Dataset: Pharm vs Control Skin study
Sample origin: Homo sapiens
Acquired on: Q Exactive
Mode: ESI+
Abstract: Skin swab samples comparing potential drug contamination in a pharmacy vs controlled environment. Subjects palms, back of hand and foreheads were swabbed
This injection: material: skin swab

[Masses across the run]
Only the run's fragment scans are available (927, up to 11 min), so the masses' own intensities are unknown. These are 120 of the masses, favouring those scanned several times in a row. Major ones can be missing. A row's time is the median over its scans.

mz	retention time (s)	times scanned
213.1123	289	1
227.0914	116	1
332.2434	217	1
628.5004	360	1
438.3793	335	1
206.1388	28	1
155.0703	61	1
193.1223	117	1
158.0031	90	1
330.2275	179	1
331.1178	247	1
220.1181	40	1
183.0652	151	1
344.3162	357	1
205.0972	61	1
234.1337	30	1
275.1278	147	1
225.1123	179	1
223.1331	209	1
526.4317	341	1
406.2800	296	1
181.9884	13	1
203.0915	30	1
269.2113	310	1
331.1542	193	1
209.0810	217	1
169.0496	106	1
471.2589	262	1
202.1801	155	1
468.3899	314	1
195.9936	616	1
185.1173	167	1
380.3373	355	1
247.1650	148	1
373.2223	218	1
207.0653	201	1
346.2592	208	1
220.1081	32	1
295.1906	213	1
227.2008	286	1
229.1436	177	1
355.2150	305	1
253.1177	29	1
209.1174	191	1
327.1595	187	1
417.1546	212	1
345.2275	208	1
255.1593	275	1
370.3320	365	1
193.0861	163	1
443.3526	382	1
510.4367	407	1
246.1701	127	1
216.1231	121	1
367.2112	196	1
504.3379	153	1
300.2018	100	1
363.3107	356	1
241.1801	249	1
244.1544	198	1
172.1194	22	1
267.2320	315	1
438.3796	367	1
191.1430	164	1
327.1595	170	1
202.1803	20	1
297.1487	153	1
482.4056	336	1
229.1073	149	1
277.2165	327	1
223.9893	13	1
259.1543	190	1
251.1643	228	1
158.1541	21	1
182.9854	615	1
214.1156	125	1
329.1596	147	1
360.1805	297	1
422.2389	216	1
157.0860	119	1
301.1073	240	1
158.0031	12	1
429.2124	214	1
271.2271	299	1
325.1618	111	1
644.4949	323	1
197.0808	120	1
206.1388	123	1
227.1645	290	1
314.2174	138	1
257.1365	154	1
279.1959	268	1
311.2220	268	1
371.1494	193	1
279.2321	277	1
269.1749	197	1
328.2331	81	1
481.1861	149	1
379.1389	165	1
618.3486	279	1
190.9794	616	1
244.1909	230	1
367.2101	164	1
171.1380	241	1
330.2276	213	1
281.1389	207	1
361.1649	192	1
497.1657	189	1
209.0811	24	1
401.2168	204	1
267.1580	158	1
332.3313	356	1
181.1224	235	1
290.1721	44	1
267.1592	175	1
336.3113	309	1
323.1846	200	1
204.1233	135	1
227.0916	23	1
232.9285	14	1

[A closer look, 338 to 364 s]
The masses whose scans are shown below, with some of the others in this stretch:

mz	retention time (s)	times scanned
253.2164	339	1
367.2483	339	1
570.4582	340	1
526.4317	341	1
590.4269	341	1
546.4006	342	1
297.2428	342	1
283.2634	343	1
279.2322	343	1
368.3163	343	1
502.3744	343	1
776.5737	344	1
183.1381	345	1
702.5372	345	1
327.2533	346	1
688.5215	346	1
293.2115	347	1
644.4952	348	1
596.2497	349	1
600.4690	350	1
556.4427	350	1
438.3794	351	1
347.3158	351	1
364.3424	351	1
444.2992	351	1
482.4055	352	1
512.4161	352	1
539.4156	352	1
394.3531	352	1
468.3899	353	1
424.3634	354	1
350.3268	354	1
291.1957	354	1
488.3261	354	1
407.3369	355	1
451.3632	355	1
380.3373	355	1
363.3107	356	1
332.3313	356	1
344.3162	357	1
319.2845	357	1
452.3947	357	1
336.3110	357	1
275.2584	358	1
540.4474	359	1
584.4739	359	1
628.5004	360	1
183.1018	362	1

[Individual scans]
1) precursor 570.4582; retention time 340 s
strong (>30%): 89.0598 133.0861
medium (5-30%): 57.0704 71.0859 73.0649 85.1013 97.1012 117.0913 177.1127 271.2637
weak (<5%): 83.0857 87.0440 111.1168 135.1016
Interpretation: Tentatively CCCCCCCCCCCCCOCCOCCOCCOCCOCCOCCOCCOCCO or a related isomer (C29H60O9, [M+NH4]+). Confidence 0.54. Likely class: Organooxygen compounds.
Fragment ions: 57.0704: C4H9+; 71.0859: C5H11+; 73.0649: C4H9O+; 85.1013: C6H13+; 87.0440: C4H7O2+; 89.0598: C4H9O2+; 97.1012: C7H13+; 117.0913: C6H13O2+; 133.0861: C6H13O3+; 177.1127: C8H17O4+; 271.2637: C17H35O2+

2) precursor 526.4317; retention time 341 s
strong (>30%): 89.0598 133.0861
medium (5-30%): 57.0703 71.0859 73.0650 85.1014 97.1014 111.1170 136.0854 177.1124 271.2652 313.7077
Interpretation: Tentatively CCCCCCCCCCCCCOCCOCCOCCOCCOCCOCCOCCO or a related isomer (C27H56O8, [M+NH4]+). Confidence 0.68. Likely class: Organooxygen compounds.
Fragment ions: 57.0703: C4H9+; 71.0859: C5H11+; 73.0650: C4H9O+; 85.1014: C6H13+; 97.1014: C7H13+; 111.1170: C8H15+

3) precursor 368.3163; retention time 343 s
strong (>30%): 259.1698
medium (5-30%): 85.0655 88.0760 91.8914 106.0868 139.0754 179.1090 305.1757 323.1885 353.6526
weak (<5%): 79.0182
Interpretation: Composition C22H42NO3+; not identified further. A better scan would help confirm this. Some main peaks are unassigned, so the spectrum may be mixed.

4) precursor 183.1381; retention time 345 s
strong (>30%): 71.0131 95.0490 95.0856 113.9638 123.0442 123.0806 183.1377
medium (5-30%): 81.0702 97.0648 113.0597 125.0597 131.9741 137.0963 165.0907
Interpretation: Ion C11H19O2+, likely [M+H]+ of C11H18O2; structure open. Confidence 0.75.
Fragment ions: 71.0131: C3H3O2+ (loss of C8H16); 81.0702: C6H9+ (loss of C5H10O2); 95.0490: C6H7O+ (loss of C5H12O); 95.0856: C7H11+ (loss of C4H8O2); 97.0648: C6H9O+ (loss of C5H10O); 113.0597: C6H9O2+ (loss of C5H10); 123.0806: C8H11O+ (loss of C3H8O); 125.0597: C7H9O2+ (loss of C4H10); 137.0963: C9H13O+ (loss of C2H6O); 183.1377: C11H19O2+ (precursor)

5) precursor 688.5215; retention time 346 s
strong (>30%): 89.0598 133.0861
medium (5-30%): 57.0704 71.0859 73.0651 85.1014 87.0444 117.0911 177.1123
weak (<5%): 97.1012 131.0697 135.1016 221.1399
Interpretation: Tentatively CCCCCCCCCCCCOCCOCCOCCOCCOCCOCCOCCOCCOCCOCCOCCO or a related isomer (C34H70O12, [M+NH4]+). Confidence 0.57. Likely class: Organooxygen compounds.
Fragment ions: 57.0704: C4H9+; 71.0859: C5H11+; 73.0651: C4H9O+; 85.1014: C6H13+; 87.0444: C4H7O2+; 89.0598: C4H9O2+; 117.0911: C6H13O2+; 133.0861: C6H13O3+; 177.1123: C8H17O4+

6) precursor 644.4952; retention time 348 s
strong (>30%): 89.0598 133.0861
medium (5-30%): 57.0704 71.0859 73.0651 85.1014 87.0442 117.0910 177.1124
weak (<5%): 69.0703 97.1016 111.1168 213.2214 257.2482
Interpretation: Tentatively CCCCCCCCCCCCOCCOCCOCCOCCOCCOCCOCCOCCOCCOCCO or a related isomer (C32H66O11, [M+NH4]+). Confidence 0.54. Likely class: Organooxygen compounds.
Fragment ions: 57.0704: C4H9+; 71.0859: C5H11+; 73.0651: C4H9O+; 85.1014: C6H13+; 87.0442: C4H7O2+; 89.0598: C4H9O2+; 117.0910: C6H13O2+; 133.0861: C6H13O3+; 177.1124: C8H17O4+

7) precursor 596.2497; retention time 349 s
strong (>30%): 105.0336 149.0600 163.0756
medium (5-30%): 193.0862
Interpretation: Ion C32H38NO10+, likely [M+NH4]+ of C32H34O10; structure open. Confidence 0.89.
Fragment ions: 105.0336: C7H5O+; 149.0600: C9H9O2+; 163.0756: C10H11O2+; 193.0862: C11H13O3+

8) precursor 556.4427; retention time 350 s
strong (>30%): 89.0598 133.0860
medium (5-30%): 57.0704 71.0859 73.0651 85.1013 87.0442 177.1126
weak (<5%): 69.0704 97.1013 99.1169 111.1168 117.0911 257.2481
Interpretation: Likely Octaethylene glycol monododecyl ether, CCCCCCCCCCCCOCCOCCOCCOCCOCCOCCOCCOCCO or a close isomer (C28H58O9, [M+NH4]+). Confidence 0.74. Likely class: Organooxygen compounds.
Fragment ions: 57.0704: C4H9+; 71.0859: C5H11+; 73.0651: C4H9O+; 85.1013: C6H13+; 87.0442: C4H7O2+; 89.0598: C4H9O2+; 117.0911: C6H13O2+; 133.0860: C6H13O3+; 177.1126: C8H17O4+

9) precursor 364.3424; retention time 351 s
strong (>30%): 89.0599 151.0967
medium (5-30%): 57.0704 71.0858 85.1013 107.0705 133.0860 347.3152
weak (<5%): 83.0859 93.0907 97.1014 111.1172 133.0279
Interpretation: Tentatively 2-[2-(2-tetradecoxyethoxy)ethoxy]ethanol, CCCCCCCCCCCCCCOCCOCCOCCO or a related isomer (C20H42O4, [M+NH4]+). Confidence 0.53. Likely class: Organooxygen compounds.
Fragment ions: 57.0704: C4H9+; 71.0858: C5H11+; 85.1013: C6H13+; 107.0705: C4H11O3+; 151.0967: C6H15O4+; 347.3152: C20H43O4+ (loss of NH3)
Ranked candidates for C20H42O4 [M+NH4]+: 2-[2-(2-tetradecoxyethoxy)ethoxy]ethanol, CCCCCCCCCCCCCCOCCOCCOCCO 40%; something else 60%

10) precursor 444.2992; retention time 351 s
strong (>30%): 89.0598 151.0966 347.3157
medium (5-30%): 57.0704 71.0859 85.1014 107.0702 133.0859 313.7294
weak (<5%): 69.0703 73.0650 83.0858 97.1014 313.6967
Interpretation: Likely 2-[2-(2-tetradecoxyethoxy)ethoxy]ethyl hydrogen sulfate, CCCCCCCCCCCCCCOCCOCCOCCOS(=O)(=O)O or a close isomer (C20H42O7S, [M+NH4]+). Confidence 0.70. Likely class: Organic sulfuric acids and derivatives.
Fragment ions: 57.0704: C4H9+; 71.0859: C5H11+; 85.1014: C6H13+; 89.0598: C4H9O2+; 107.0702: C4H11O3+; 133.0859: C6H13O3+; 151.0966: C6H15O4+; 347.3157: C20H43O4+ (loss of H3NO3S)

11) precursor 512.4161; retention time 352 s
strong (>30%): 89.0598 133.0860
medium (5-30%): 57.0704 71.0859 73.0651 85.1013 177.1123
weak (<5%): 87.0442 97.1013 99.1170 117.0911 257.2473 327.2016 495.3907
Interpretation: Tentatively Dodecylheptaglycol, CCCCCCCCCCCCOCCOCCOCCOCCOCCOCCOCCO or a related isomer (C26H54O8, [M+NH4]+). Confidence 0.54. Likely class: Organooxygen compounds.
Fragment ions: 57.0704: C4H9+; 71.0859: C5H11+; 73.0651: C4H9O+; 85.1013: C6H13+; 89.0598: C4H9O2+; 117.0911: C6H13O2+; 133.0860: C6H13O3+; 177.1123: C8H17O4+; 327.2016: C14H31O8+ (loss of C12H27N)

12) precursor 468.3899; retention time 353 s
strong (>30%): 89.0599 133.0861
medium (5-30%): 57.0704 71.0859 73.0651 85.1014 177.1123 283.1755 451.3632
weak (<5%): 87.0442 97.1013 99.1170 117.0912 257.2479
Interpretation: Tentatively Hexaethylene glycol monododecyl ether, CCCCCCCCCCCCOCCOCCOCCOCCOCCOCCO or a related isomer (C24H50O7, [M+NH4]+). Confidence 0.57. Likely class: Organooxygen compounds.
Fragment ions: 57.0704: C4H9+; 71.0859: C5H11+; 73.0651: C4H9O+; 85.1014: C6H13+; 257.2479: C16H33O2+; 283.1755: C12H27O7+ (loss of C12H27N); 451.3632: C24H51O7+ (loss of NH3)

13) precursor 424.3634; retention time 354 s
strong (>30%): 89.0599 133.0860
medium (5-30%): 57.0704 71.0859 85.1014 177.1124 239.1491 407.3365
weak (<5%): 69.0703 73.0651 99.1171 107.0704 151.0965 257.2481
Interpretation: Tentatively Laureth-5, CCCCCCCCCCCCOCCOCCOCCOCCOCCO or a related isomer (C22H46O6, [M+NH4]+). Confidence 0.69. Likely class: Organooxygen compounds.
Fragment ions: 57.0704: C4H9+; 71.0859: C5H11+; 85.1014: C6H13+; 239.1491: C10H23O6+ (loss of C12H27N); 407.3365: C22H47O6+ (loss of NH3)

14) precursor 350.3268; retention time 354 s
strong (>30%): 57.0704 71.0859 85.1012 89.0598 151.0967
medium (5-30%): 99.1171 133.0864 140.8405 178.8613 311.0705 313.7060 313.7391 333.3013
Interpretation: Tentatively 2-[2-(2-tridecoxyethoxy)ethoxy]ethanol, CCCCCCCCCCCCCOCCOCCOCCO or a related isomer (C19H40O4, [M+NH4]+). Confidence 0.57. Likely class: Organooxygen compounds.
Fragment ions: 57.0704: C4H9+; 71.0859: C5H11+; 85.1012: C6H13+; 99.1171: C7H15+; 151.0967: C6H15O4+ (loss of C13H29N)

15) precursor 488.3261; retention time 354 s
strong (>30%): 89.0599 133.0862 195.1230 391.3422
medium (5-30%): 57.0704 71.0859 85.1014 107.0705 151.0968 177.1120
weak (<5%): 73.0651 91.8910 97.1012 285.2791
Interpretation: Likely CCCCCCCCCCCCCCOCCOCCOCCOCCOS(=O)(=O)O or a close isomer (C22H46O8S, [M+NH4]+). Confidence 0.73. Likely class: Organic sulfuric acids and derivatives.
Fragment ions: 57.0704: C4H9+; 71.0859: C5H11+; 73.0651: C4H9O+; 85.1014: C6H13+; 89.0599: C4H9O2+; 97.1012: C7H13+; 107.0705: C4H11O3+; 133.0862: C6H13O3+; 151.0968: C6H15O4+; 177.1120: C8H17O4+; 195.1230: C8H19O5+; 391.3422: C22H47O5+ (loss of H3NO3S)

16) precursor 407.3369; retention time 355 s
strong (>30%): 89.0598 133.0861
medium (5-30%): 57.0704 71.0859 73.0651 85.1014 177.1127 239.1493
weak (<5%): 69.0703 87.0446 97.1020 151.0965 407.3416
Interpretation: Appears at about the same time as scan 13, and together they fit one molecule, C22H46O6, as [M+NH4]+ there and [M+H]+ here. So this ion is probably C22H47O6+.
Fragment ions: 57.0704: C4H9+; 71.0859: C5H11+; 73.0651: C4H9O+; 85.1014: C6H13+; 239.1493: C10H23O6+ (loss of C12H24); 407.3416: C22H47O6+ (precursor)

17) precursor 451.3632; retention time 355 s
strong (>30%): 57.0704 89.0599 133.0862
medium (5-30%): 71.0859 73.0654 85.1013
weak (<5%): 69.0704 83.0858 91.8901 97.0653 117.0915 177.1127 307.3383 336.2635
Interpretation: Comes out with scan 12, and the two masses fit one molecule, C24H50O7, as [M+NH4]+ there and [M+H]+ here. Tentatively Hexaethylene glycol monododecyl ether, CCCCCCCCCCCCOCCOCCOCCOCCOCCOCCO or a related isomer (C24H50O7, [M+H]+). Confidence 0.56. Likely class: Organooxygen compounds.
Fragment ions: 57.0704: C4H9+; 71.0859: C5H11+; 73.0654: C4H9O+; 85.1013: C6H13+

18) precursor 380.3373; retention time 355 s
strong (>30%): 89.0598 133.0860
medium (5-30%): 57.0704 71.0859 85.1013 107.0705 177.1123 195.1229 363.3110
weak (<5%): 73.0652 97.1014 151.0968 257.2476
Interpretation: Likely 3,6,9,12-Tetraoxatetracosan-1-ol, CCCCCCCCCCCCOCCOCCOCCOCCO or a close isomer (C20H42O5, [M+NH4]+). Confidence 0.81. Likely class: Organooxygen compounds.
Fragment ions: 57.0704: C4H9+; 71.0859: C5H11+; 85.1013: C6H13+; 107.0705: C4H11O3+; 151.0968: C6H15O4+; 195.1229: C8H19O5+ (loss of C12H27N); 363.3110: C20H43O5+ (loss of NH3)

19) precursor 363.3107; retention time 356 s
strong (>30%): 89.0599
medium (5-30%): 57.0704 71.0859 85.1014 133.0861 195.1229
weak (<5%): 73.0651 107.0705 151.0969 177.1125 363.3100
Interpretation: Appears at about the same time as scan 18, and the two masses fit one molecule, C20H42O5, as [M+NH4]+ there and [M+H]+ here. 3,6,9,12-Tetraoxatetracosan-1-ol, C20H42O5, [M+H]+, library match (level 2). SMILES CCCCCCCCCCCCOCCOCCOCCOCCO Chain isomers are possible.
Fragment ions: 57.0704: C4H9+; 71.0859: C5H11+; 73.0651: C4H9O+; 85.1014: C6H13+; 107.0705: C4H11O3+; 151.0969: C6H15O4+; 195.1229: C8H19O5+ (loss of C12H24); 363.3100: C20H43O5+ (precursor)

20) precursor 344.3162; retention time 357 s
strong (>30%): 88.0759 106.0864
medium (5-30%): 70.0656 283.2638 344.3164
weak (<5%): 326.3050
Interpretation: Likely N,N-bis(2-hydroxyethyl)hexadecanamide, CCCCCCCCCCCCCCCC(=O)N(CCO)CCO or a close isomer (C20H41NO3, [M+H]+). Confidence 0.78. Likely class: Fatty Acyls.
Fragment ions: 70.0656: C4H8N+; 88.0759: C4H10NO+; 106.0864: C4H12NO2+; 283.2638: C18H35O2+ (loss of C2H7NO); 344.3164: C20H42NO3+ (precursor)

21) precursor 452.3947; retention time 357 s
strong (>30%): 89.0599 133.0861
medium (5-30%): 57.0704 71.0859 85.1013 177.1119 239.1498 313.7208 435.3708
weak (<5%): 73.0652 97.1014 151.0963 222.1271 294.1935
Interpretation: Tentatively CCCCCCCCCCCCCCOCCOCCOCCOCCOCCO or a related isomer (C24H50O6, [M+NH4]+). Confidence 0.54. Likely class: Organooxygen compounds.
Fragment ions: 57.0704: C4H9+; 71.0859: C5H11+; 73.0652: C4H9O+; 85.1013: C6H13+; 97.1014: C7H13+; 151.0963: C6H15O4+; 239.1498: C10H23O6+

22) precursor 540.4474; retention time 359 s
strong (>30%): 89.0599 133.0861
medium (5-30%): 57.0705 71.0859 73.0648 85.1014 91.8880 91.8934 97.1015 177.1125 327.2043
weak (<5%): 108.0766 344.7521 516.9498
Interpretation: Tentatively CCCCCCCCCCCCCCOCCOCCOCCOCCOCCOCCOCCO or a related isomer (C28H58O8, [M+NH4]+). Confidence 0.52. Likely class: Organooxygen compounds.
Fragment ions: 57.0705: C4H9+; 71.0859: C5H11+; 73.0648: C4H9O+; 85.1014: C6H13+; 97.1015: C7H13+
Ranked candidates for C28H58O8 [M+NH4]+: CCCCCCCCCCCCCCOCCOCCOCCOCCOCCOCCOCCO 36%; something else 64%

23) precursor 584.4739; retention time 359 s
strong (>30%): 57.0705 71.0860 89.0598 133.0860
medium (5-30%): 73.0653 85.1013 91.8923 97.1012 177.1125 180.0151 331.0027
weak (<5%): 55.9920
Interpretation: Tentatively CCCCCCCCCCCCCCOCCOCCOCCOCCOCCOCCOCCOCCO or a related isomer (C30H62O9, [M+NH4]+). Confidence 0.60. Likely class: Organooxygen compounds.
Fragment ions: 57.0705: C4H9+; 71.0860: C5H11+; 73.0653: C4H9O+; 85.1013: C6H13+; 89.0598: C4H9O2+; 97.1012: C7H13+; 133.0860: C6H13O3+; 177.1125: C8H17O4+

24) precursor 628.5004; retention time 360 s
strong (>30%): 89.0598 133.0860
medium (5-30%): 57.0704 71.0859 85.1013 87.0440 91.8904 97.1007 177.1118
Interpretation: Tentatively CCCCCCCCCCCCCCOCCOCCOCCOCCOCCOCCOCCOCCOCCO or a related isomer (C32H66O10, [M+NH4]+). Confidence 0.54. Likely class: Organooxygen compounds.
Fragment ions: 57.0704: C4H9+; 71.0859: C5H11+; 85.1013: C6H13+; 87.0440: C4H7O2+; 89.0598: C4H9O2+; 97.1007: C7H13+; 133.0860: C6H13O3+; 177.1118: C8H17O4+

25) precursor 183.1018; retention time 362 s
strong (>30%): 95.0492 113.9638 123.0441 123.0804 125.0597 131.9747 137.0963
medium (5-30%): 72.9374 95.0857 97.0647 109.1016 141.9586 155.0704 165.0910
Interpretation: Ion C10H15O3+, likely [M+H]+ of C10H14O3; structure open. Confidence 0.81.
Fragment ions: 95.0492: C6H7O+ (loss of C4H8O2); 95.0857: C7H11+ (loss of C3H4O3); 97.0647: C6H9O+ (loss of C4H6O2); 109.1016: C8H13+ (loss of C2H2O3); 123.0441: C7H7O2+ (loss of C3H8O); 123.0804: C8H11O+ (loss of C2H4O2); 125.0597: C7H9O2+ (loss of C3H6O); 137.0963: C9H13O+ (loss of CH2O2); 155.0704: C8H11O3+ (loss of C2H4); 165.0910: C10H13O2+ (loss of H2O)

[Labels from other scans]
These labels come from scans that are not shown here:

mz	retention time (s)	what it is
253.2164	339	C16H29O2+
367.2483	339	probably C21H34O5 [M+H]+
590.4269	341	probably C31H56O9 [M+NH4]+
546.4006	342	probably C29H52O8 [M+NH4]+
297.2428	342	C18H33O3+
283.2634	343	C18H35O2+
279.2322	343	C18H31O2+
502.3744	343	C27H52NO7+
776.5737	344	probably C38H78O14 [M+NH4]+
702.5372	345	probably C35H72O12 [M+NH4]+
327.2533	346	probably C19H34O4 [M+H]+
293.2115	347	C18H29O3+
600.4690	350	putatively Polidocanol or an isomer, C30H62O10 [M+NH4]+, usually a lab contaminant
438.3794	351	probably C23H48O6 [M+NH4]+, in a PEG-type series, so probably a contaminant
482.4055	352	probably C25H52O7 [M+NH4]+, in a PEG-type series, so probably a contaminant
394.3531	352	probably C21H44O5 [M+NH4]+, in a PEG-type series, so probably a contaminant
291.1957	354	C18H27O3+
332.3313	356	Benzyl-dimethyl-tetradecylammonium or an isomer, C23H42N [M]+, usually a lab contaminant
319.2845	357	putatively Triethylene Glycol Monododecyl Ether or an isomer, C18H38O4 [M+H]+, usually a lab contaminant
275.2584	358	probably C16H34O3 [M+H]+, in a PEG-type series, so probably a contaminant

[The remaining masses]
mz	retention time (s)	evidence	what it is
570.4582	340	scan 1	tentatively CCCCCCCCCCCCCOCCOCCOCCOCCOCCOCCOCCOCCO or an isomer, C29H60O9 [M+NH4]+, usually a lab contaminant
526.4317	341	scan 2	tentatively CCCCCCCCCCCCCOCCOCCOCCOCCOCCOCCOCCO or an isomer, C27H56O8 [M+NH4]+, usually a lab contaminant
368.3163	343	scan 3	probably C22H42NO3+ (the spectrum may be mixed)
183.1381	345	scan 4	probably C11H18O2 [M+H]+
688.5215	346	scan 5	tentatively CCCCCCCCCCCCOCCOCCOCCOCCOCCOCCOCCOCCOCCOCCOCCO or an isomer, C34H70O12 [M+NH4]+, usually a lab contaminant
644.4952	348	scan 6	tentatively CCCCCCCCCCCCOCCOCCOCCOCCOCCOCCOCCOCCOCCOCCO or an isomer, C32H66O11 [M+NH4]+, usually a lab contaminant
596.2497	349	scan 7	probably C32H34O10 [M+NH4]+
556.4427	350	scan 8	likely Octaethylene glycol monododecyl ether or an isomer, C28H58O9 [M+NH4]+, usually a lab contaminant
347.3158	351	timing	probably [M+H]+ of the molecule that gives 364.3424 (tentatively 2-[2-(2-tetradecoxyethoxy)ethoxy]ethanol or an isomer), usually a lab contaminant
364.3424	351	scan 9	tentatively 2-[2-(2-tetradecoxyethoxy)ethoxy]ethanol or an isomer, C20H42O4 [M+NH4]+, usually a lab contaminant
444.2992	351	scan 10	likely 2-[2-(2-tetradecoxyethoxy)ethoxy]ethyl hydrogen sulfate or an isomer, C20H42O7S [M+NH4]+, usually a lab contaminant
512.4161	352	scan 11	tentatively Dodecylheptaglycol or an isomer, C26H54O8 [M+NH4]+, usually a lab contaminant
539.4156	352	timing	probably [M+H]+ of the molecule that gives 556.4427 (likely Octaethylene glycol monododecyl ether or an isomer), usually a lab contaminant
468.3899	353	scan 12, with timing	probably [M+NH4]+ of the molecule that gives 451.3632 (tentatively Hexaethylene glycol monododecyl ether or an isomer), usually a lab contaminant
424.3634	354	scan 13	tentatively Laureth-5 or an isomer, C22H46O6 [M+NH4]+, usually a lab contaminant
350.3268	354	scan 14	tentatively 2-[2-(2-tridecoxyethoxy)ethoxy]ethanol or an isomer, C19H40O4 [M+NH4]+, usually a lab contaminant
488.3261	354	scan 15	likely CCCCCCCCCCCCCCOCCOCCOCCOCCOS(=O)(=O)O or an isomer, C22H46O8S [M+NH4]+, usually a lab contaminant
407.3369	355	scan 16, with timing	probably [M+H]+ of the molecule that gives 424.3634 (tentatively Laureth-5 or an isomer), usually a lab contaminant
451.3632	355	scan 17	tentatively Hexaethylene glycol monododecyl ether or an isomer, C24H50O7 [M+H]+, usually a lab contaminant
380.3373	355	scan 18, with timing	probably [M+NH4]+ of the molecule that gives 363.3107 (putatively 3,6,9,12-Tetraoxatetracosan-1-ol or an isomer), usually a lab contaminant
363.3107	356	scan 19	putatively 3,6,9,12-Tetraoxatetracosan-1-ol or an isomer, C20H42O5 [M+H]+, usually a lab contaminant
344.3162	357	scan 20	likely N,N-bis(2-hydroxyethyl)hexadecanamide or an isomer, C20H41NO3 [M+H]+, usually a lab contaminant
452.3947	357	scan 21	tentatively CCCCCCCCCCCCCCOCCOCCOCCOCCOCCO or an isomer, C24H50O6 [M+NH4]+, usually a lab contaminant
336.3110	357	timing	probably [M+NH4]+ of the molecule that gives 319.2845 (putatively Triethylene Glycol Monododecyl Ether or an isomer), usually a lab contaminant
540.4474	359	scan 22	tentatively CCCCCCCCCCCCCCOCCOCCOCCOCCOCCOCCOCCO or an isomer, C28H58O8 [M+NH4]+, usually a lab contaminant
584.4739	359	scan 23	tentatively CCCCCCCCCCCCCCOCCOCCOCCOCCOCCOCCOCCOCCO or an isomer, C30H62O9 [M+NH4]+, usually a lab contaminant
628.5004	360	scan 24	tentatively CCCCCCCCCCCCCCOCCOCCOCCOCCOCCOCCOCCOCCOCCO or an isomer, C32H66O10 [M+NH4]+, usually a lab contaminant
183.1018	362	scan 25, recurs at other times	probably C10H14O3 [M+H]+ (perhaps background, or a peak's tail)

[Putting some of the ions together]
- At 350 s, 2 masses probably come from one molecule, likely Octaethylene glycol monododecyl ether or an isomer (C28H58O9), usually a lab contaminant: 556.4427 [M+NH4]+ and 539.4156 [M+H]+.
- At 351 s, 2 masses probably come from one molecule, tentatively 2-[2-(2-tetradecoxyethoxy)ethoxy]ethanol or an isomer (C20H42O4), usually a lab contaminant: 364.3424 [M+NH4]+ and 347.3158 [M+H]+.
- At 354 s, 2 masses probably come from one molecule, tentatively Laureth-5 or an isomer (C22H46O6), usually a lab contaminant: 424.3634 [M+NH4]+ and 407.3369 [M+H]+.
- At 355 s, 2 masses probably come from one molecule, tentatively Hexaethylene glycol monododecyl ether or an isomer (C24H50O7), usually a lab contaminant: 451.3632 [M+H]+ and 468.3899 [M+NH4]+.
- At 356 s, 2 masses probably come from one molecule, putatively 3,6,9,12-Tetraoxatetracosan-1-ol or an isomer (C20H42O5), usually a lab contaminant: 363.3107 [M+H]+ and 380.3373 [M+NH4]+.
- At 357 s, 2 masses probably come from one molecule, putatively Triethylene Glycol Monododecyl Ether or an isomer (C18H38O4), usually a lab contaminant: 319.2845 [M+H]+ and 336.3110 [M+NH4]+.